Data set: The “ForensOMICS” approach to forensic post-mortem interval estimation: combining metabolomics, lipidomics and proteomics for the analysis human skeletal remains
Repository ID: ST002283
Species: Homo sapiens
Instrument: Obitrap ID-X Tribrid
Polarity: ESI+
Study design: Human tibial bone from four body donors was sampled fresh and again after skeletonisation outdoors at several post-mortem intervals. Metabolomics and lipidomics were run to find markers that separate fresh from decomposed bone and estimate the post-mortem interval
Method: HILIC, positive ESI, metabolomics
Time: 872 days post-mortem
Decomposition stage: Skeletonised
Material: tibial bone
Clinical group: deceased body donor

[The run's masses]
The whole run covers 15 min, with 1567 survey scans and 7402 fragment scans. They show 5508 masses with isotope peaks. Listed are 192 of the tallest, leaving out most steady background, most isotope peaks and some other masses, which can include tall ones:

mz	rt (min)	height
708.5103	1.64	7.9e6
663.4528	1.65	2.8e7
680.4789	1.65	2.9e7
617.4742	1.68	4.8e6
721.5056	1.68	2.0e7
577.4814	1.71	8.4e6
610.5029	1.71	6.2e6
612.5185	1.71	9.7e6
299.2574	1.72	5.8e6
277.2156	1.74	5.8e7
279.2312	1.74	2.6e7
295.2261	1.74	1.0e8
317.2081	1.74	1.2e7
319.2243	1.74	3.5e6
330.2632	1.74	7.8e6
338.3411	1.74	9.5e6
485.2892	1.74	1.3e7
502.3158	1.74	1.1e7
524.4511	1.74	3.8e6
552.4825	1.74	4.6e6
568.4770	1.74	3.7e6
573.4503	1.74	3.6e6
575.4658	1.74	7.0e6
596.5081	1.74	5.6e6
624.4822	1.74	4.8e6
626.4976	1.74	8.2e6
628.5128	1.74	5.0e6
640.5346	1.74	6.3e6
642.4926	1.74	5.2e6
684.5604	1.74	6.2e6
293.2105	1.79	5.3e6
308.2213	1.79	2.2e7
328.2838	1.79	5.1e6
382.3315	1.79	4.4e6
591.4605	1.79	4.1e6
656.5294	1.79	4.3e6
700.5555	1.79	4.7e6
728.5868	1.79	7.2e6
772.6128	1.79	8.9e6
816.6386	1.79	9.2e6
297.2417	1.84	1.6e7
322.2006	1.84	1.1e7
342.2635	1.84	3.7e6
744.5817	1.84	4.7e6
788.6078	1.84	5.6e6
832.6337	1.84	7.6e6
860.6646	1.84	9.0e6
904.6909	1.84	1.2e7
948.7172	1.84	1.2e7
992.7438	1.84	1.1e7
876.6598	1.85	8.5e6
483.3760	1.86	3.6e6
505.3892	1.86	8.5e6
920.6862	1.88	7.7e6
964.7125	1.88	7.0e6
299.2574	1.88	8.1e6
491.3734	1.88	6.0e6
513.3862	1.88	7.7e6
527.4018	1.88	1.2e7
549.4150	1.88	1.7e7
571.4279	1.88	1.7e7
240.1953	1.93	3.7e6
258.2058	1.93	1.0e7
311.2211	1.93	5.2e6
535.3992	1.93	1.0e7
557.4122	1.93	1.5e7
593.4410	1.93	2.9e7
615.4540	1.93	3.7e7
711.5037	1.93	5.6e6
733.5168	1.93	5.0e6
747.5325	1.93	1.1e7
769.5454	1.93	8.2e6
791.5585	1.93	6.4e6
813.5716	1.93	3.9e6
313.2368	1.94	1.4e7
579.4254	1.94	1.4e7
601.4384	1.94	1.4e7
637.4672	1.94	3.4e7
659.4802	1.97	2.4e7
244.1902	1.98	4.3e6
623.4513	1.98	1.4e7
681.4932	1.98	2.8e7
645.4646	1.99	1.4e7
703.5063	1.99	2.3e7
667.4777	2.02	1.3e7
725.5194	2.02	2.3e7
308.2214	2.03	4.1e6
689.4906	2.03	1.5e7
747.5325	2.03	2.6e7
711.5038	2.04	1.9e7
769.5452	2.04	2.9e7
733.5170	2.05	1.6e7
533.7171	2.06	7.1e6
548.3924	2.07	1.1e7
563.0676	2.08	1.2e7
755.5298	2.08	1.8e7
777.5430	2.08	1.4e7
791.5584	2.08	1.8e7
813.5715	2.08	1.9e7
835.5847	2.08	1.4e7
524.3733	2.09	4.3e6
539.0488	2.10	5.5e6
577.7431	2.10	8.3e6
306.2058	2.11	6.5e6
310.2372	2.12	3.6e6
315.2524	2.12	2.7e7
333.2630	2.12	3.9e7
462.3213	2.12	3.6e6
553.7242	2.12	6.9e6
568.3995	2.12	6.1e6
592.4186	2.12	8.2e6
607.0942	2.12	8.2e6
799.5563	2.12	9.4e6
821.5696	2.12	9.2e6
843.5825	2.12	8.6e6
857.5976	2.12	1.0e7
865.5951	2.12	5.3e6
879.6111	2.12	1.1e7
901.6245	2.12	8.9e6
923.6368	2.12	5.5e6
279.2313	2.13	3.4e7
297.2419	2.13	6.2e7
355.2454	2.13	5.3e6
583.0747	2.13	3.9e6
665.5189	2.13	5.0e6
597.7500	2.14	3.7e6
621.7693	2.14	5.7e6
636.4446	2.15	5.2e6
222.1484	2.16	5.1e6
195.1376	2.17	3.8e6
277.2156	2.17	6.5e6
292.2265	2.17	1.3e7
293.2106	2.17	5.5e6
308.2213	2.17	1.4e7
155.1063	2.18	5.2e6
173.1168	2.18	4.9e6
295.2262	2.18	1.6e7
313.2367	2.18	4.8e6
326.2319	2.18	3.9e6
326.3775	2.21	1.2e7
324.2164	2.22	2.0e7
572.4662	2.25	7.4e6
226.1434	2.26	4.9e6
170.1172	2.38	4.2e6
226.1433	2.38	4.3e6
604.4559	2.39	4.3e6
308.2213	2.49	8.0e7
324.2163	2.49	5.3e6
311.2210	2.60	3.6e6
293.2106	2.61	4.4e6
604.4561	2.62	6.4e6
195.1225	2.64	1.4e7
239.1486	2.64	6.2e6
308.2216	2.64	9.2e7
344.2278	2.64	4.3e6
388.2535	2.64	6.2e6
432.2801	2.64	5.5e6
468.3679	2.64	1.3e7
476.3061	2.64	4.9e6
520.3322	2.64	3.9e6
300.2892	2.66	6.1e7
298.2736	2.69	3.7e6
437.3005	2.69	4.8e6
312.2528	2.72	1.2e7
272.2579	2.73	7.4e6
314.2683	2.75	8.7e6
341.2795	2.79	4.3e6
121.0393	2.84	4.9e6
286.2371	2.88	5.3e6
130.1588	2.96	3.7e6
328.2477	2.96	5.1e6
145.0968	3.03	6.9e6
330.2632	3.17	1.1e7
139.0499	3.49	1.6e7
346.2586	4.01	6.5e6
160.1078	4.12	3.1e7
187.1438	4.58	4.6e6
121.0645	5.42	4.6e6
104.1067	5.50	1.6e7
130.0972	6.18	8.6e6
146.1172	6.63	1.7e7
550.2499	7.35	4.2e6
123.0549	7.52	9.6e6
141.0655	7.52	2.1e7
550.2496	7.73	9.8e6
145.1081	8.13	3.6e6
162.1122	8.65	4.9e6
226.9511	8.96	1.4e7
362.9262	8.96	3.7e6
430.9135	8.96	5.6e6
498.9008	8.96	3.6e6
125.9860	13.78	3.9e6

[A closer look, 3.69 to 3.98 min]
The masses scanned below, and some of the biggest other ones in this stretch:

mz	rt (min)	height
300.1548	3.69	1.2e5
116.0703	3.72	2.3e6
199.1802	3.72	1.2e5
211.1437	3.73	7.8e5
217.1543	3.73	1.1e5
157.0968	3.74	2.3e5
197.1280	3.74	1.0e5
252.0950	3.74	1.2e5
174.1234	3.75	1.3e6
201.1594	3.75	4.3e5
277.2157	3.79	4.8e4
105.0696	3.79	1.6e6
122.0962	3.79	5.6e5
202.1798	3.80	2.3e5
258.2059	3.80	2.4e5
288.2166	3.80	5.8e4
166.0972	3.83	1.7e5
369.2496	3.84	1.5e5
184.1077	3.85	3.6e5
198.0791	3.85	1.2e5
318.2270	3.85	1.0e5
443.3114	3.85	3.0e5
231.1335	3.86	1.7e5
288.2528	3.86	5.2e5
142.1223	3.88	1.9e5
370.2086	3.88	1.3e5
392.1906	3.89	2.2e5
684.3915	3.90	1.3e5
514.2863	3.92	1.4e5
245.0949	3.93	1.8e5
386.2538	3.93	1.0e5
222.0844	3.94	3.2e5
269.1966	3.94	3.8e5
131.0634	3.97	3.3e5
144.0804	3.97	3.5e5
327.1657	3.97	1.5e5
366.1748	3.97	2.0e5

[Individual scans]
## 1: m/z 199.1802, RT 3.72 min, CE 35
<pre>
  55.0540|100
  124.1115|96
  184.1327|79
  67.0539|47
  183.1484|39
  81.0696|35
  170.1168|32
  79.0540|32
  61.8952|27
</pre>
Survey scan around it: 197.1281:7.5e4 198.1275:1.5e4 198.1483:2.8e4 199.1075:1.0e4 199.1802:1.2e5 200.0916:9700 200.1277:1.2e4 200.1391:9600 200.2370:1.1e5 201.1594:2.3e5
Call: Ion formula probably C11H23N2O+.
Fragment ions: 183.1484: C10H19N2O+ (CH4 lost); 124.1115: C8H14N+ (C3H9NO lost); 81.0696: C6H9+; 79.0540: C6H7+; 67.0539: C5H7+; 55.0540: C4H7+
Structure candidates for C11H22N2O [M+H]+, most likely first: COC1CCC2NC(C)C(C)NC2C1 0.16; (3-methyl-3,9-diazaspiro[5.5]undecan-11-yl)methanol, CN1CCC2(CCNCC2CO)CC1 0.03; other 0.81

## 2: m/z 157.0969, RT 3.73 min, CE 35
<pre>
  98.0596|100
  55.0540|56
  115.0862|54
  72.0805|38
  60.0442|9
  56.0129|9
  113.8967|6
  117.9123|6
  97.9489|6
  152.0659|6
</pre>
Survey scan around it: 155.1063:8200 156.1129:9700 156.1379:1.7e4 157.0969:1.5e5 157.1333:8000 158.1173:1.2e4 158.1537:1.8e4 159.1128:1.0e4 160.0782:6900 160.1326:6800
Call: Likely formula C7H12N2O2 ([M+H]+, ion C7H13N2O2+).
Fragment ions: 115.0862: C5H11N2O+ (C2H2O lost); 98.0596: C5H8NO+ (C2H5NO lost); 72.0805: C4H10N+ (C3H3NO2 lost); 60.0442: C2H6NO+ (C5H7NO lost); 56.0129: C2H2NO+; 55.0540: C4H7+

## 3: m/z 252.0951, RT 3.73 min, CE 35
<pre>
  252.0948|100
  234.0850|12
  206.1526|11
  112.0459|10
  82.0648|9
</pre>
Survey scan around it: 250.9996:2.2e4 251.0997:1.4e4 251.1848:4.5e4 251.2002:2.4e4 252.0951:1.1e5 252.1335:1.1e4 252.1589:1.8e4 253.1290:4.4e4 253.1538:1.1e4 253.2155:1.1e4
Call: Composition C9H15N3NaO4+; not identified further. This ion alone may not settle the call.
Fragment ions: 252.0948: precursor; 234.0850: C9H13N3NaO3+ (H2O lost); 82.0648: C5H8N+

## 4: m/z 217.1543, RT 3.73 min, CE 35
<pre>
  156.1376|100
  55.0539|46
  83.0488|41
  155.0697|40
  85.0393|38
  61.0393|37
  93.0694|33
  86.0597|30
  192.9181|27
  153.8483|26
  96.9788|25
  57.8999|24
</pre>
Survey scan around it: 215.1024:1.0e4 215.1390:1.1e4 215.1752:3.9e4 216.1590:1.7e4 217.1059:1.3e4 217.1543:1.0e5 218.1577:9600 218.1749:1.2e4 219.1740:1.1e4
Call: Ion formula probably C10H21N2O3+.
Fragment ions: 156.1376: C9H18NO+ (CH3NO2 lost); 93.0694: C7H9+; 86.0597: C4H8NO+; 85.0393: C3H5N2O+; 83.0488: C5H7O+; 55.0539: C4H7+

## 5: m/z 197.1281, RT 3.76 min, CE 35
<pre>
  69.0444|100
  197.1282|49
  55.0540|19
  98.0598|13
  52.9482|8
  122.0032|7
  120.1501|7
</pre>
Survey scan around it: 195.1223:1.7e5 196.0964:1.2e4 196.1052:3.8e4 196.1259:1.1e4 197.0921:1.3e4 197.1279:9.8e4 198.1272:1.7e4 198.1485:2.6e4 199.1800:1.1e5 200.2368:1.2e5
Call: Likely formula C10H16N2O2 ([M+H]+, ion C10H17N2O2+).
Fragment ions: 197.1282: precursor; 98.0598: C5H8NO+ (C5H9NO lost); 69.0444: C3H5N2+; 55.0540: C4H7+

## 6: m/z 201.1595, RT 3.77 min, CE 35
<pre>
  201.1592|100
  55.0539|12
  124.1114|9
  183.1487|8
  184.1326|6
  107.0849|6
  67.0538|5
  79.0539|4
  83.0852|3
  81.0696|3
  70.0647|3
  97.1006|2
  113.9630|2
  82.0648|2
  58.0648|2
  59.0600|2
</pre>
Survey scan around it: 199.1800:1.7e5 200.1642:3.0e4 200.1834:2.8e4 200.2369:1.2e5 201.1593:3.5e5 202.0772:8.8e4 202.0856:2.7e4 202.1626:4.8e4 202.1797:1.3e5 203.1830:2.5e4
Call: Composition C10H21N2O2+; not identified further.
Fragment ions: 201.1592: precursor; 184.1326: C10H18NO2+ (NH3 lost); 183.1487: C10H19N2O+ (H2O lost); 124.1114: C8H14N+ (C2H7NO2 lost); 107.0849: C8H11+; 97.1006: C7H13+; 83.0852: C6H11+; 82.0648: C5H8N+; 81.0696: C6H9+; 79.0539: C6H7+; 70.0647: C4H8N+; 67.0538: C5H7+; 59.0600: C2H7N2+; 58.0648: C3H8N+; 55.0539: C4H7+

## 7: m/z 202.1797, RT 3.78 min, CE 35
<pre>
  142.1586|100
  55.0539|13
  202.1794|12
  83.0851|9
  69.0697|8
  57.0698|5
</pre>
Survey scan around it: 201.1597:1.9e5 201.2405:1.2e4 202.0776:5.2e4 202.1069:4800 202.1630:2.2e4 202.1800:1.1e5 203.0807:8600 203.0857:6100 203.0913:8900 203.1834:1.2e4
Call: Likely formula C11H23NO2 ([M+H]+, ion C11H24NO2+).
Fragment ions: 202.1794: precursor; 142.1586: C9H20N+ (C2H4O2 lost); 83.0851: C6H11+; 69.0697: C5H9+; 57.0698: C4H9+; 55.0539: C4H7+

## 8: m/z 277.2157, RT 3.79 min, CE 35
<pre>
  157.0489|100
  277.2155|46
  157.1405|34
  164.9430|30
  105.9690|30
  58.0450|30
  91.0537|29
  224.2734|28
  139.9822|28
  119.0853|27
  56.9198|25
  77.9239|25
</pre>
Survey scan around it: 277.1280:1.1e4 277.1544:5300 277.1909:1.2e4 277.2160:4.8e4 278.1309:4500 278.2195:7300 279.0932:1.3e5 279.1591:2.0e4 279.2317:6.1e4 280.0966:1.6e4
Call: Ion formula probably C18H29O2+. This ion alone may not settle the call. Much of the strong signal is not assigned to this ion.

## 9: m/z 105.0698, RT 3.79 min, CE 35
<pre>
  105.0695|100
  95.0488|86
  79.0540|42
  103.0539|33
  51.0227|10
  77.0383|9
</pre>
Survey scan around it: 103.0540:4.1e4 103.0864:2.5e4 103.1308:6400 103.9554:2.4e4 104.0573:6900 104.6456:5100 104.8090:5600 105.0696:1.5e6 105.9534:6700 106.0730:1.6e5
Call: Composition C8H9+; not identified further.

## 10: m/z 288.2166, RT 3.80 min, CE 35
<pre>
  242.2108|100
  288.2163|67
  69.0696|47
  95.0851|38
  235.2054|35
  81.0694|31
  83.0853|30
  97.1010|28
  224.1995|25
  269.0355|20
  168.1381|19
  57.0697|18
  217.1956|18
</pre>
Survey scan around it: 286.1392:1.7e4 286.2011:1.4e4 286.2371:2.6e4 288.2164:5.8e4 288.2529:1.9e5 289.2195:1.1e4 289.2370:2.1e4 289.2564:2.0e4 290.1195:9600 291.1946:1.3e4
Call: Composition C15H30NO4+; not identified further.
Fragment ions: 288.2163: precursor; 242.2108: C14H28NO2+ (CH2O2 lost); 224.1995: C14H26NO+ (CH2O2 + H2O lost); 168.1381: C10H18NO+; 97.1010: C7H13+; 95.0851: C7H11+; 83.0853: C6H11+; 81.0694: C6H9+; 69.0696: C5H9+; 57.0697: C4H9+

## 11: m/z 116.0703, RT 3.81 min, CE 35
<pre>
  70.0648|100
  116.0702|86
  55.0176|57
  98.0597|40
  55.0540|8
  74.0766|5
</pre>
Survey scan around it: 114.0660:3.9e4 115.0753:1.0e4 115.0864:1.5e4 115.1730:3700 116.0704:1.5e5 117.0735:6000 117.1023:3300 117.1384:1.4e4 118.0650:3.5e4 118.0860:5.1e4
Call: Likely formula C5H9NO2 ([M+H]+, ion C5H10NO2+).
Fragment ions: 116.0702: precursor; 98.0597: C5H8NO+ (H2O lost); 70.0648: C4H8N+ (CH2O2 lost); 55.0540: C4H7+ (CH3NO2 lost); 55.0176: C3H3O+ (C2H7NO lost)

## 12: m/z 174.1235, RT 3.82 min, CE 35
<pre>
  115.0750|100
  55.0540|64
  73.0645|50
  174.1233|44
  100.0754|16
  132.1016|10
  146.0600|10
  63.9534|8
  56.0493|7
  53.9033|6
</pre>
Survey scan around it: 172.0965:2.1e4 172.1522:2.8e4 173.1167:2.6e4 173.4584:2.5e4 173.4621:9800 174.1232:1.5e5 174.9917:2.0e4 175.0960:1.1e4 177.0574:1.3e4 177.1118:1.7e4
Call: Elutes with scan 2, and the two masses fit one molecule, C7H12N2O2, as [M+H]+ there and [M+NH4]+ here. The ion is then C7H16N3O2+.
Fragment ions: 174.1233: precursor; 132.1016: C6H14NO2+ (CH2N2 lost); 115.0750: C6H11O2+ (CH5N3 lost); 100.0754: C5H10NO+ (C2H6N2O lost); 73.0645: C4H9O+; 56.0493: C3H6N+; 55.0540: C4H7+

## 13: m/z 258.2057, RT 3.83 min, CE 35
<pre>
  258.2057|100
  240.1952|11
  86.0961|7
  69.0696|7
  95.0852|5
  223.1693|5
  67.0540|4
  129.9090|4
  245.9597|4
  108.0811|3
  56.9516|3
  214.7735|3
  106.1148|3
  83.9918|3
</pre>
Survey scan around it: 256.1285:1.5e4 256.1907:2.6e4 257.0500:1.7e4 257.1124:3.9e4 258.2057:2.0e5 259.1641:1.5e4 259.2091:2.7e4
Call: Ion formula probably C14H28NO3+.
Fragment ions: 258.2057: precursor; 240.1952: C14H26NO2+ (H2O lost); 223.1693: C14H23O2+ (H2O + NH3 lost); 108.0811: C7H10N+; 95.0852: C7H11+; 86.0961: C5H12N+; 69.0696: C5H9+; 67.0540: C5H7+

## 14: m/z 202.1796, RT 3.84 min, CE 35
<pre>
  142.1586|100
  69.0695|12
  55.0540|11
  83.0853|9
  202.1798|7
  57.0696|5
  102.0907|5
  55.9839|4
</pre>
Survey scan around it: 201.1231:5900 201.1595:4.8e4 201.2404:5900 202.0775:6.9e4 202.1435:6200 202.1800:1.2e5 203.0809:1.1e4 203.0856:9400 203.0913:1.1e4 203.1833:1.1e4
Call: Likely formula C11H23NO2 ([M+H]+, ion C11H24NO2+).
Fragment ions: 202.1798: precursor; 142.1586: C9H20N+ (C2H4O2 lost); 102.0907: C5H12NO+; 83.0853: C6H11+; 69.0695: C5H9+; 57.0696: C4H9+; 55.0540: C4H7+

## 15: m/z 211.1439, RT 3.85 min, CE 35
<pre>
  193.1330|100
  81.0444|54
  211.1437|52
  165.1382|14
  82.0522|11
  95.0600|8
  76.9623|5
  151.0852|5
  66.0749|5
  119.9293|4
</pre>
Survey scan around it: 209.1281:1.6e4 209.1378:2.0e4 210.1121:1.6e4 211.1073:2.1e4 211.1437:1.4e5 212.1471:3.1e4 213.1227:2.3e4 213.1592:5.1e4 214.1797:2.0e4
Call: Likely formula C11H18N2O2 ([M+H]+, ion C11H19N2O2+).
Fragment ions: 211.1437: precursor; 193.1330: C11H17N2O+ (H2O lost); 165.1382: C10H17N2+ (CH2O2 lost); 151.0852: C8H11N2O+ (C3H8O lost); 95.0600: C5H7N2+; 81.0444: C4H5N2+
Structure candidates for C11H18N2O2 [M+H]+, most likely first: 8-(1H-imidazol-5-yl)octanoic acid, O=C(O)CCCCCCCc1cnc[nH]1 0.44; other 0.56

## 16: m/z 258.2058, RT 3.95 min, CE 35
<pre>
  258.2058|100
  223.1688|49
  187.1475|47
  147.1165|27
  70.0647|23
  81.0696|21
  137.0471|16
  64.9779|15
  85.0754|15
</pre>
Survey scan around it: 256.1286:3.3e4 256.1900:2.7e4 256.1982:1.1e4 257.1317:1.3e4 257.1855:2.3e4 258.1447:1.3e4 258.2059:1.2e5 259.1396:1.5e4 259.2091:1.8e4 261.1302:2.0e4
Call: Ion formula probably C14H28NO3+.
Fragment ions: 258.2058: precursor; 223.1688: C14H23O2+ (H2O + NH3 lost); 187.1475: C14H19+; 147.1165: C11H15+; 81.0696: C6H9+; 70.0647: C4H8N+

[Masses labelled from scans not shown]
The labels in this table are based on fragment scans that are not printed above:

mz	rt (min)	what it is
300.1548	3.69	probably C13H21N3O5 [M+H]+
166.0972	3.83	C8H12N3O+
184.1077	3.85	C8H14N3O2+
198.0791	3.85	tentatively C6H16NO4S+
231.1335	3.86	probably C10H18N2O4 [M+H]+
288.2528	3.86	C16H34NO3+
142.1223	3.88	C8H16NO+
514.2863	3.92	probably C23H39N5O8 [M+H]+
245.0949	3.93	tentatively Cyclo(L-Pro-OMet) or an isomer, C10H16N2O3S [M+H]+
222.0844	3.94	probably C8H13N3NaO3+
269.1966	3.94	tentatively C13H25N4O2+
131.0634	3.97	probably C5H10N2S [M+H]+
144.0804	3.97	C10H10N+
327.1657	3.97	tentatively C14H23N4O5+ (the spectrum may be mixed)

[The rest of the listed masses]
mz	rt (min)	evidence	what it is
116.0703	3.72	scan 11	probably C5H9NO2 [M+H]+
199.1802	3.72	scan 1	tentatively C11H23N2O+
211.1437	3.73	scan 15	probably C11H18N2O2 [M+H]+
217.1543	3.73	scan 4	tentatively C10H21N2O3+
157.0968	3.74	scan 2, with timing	probably [M+H-NH3]+ of the molecule that gives 174.1234 (C7H15N3O2)
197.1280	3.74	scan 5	probably C10H16N2O2 [M+H]+
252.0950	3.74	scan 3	probably C9H15N3NaO4+
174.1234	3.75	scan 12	probably C7H15N3O2 [M+H]+
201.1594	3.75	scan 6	C10H21N2O2+
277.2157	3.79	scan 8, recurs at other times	tentatively C18H29O2+ (the spectrum may be mixed) (perhaps background, or a peak's tail)
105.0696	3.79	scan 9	probably C8H9+
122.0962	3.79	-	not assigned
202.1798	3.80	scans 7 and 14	probably C11H23NO2 [M+H]+
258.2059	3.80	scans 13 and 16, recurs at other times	tentatively C14H28NO3+ (perhaps background, or a peak's tail)
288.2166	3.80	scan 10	C15H30NO4+
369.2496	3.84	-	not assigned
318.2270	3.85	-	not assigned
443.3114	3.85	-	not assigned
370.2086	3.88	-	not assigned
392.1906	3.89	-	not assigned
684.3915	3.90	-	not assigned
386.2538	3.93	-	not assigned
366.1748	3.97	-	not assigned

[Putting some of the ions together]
- At 3.75 min, 2 masses probably come from one molecule, C7H15N3O2: 174.1234 [M+H]+ and 157.0968 [M+H-NH3]+.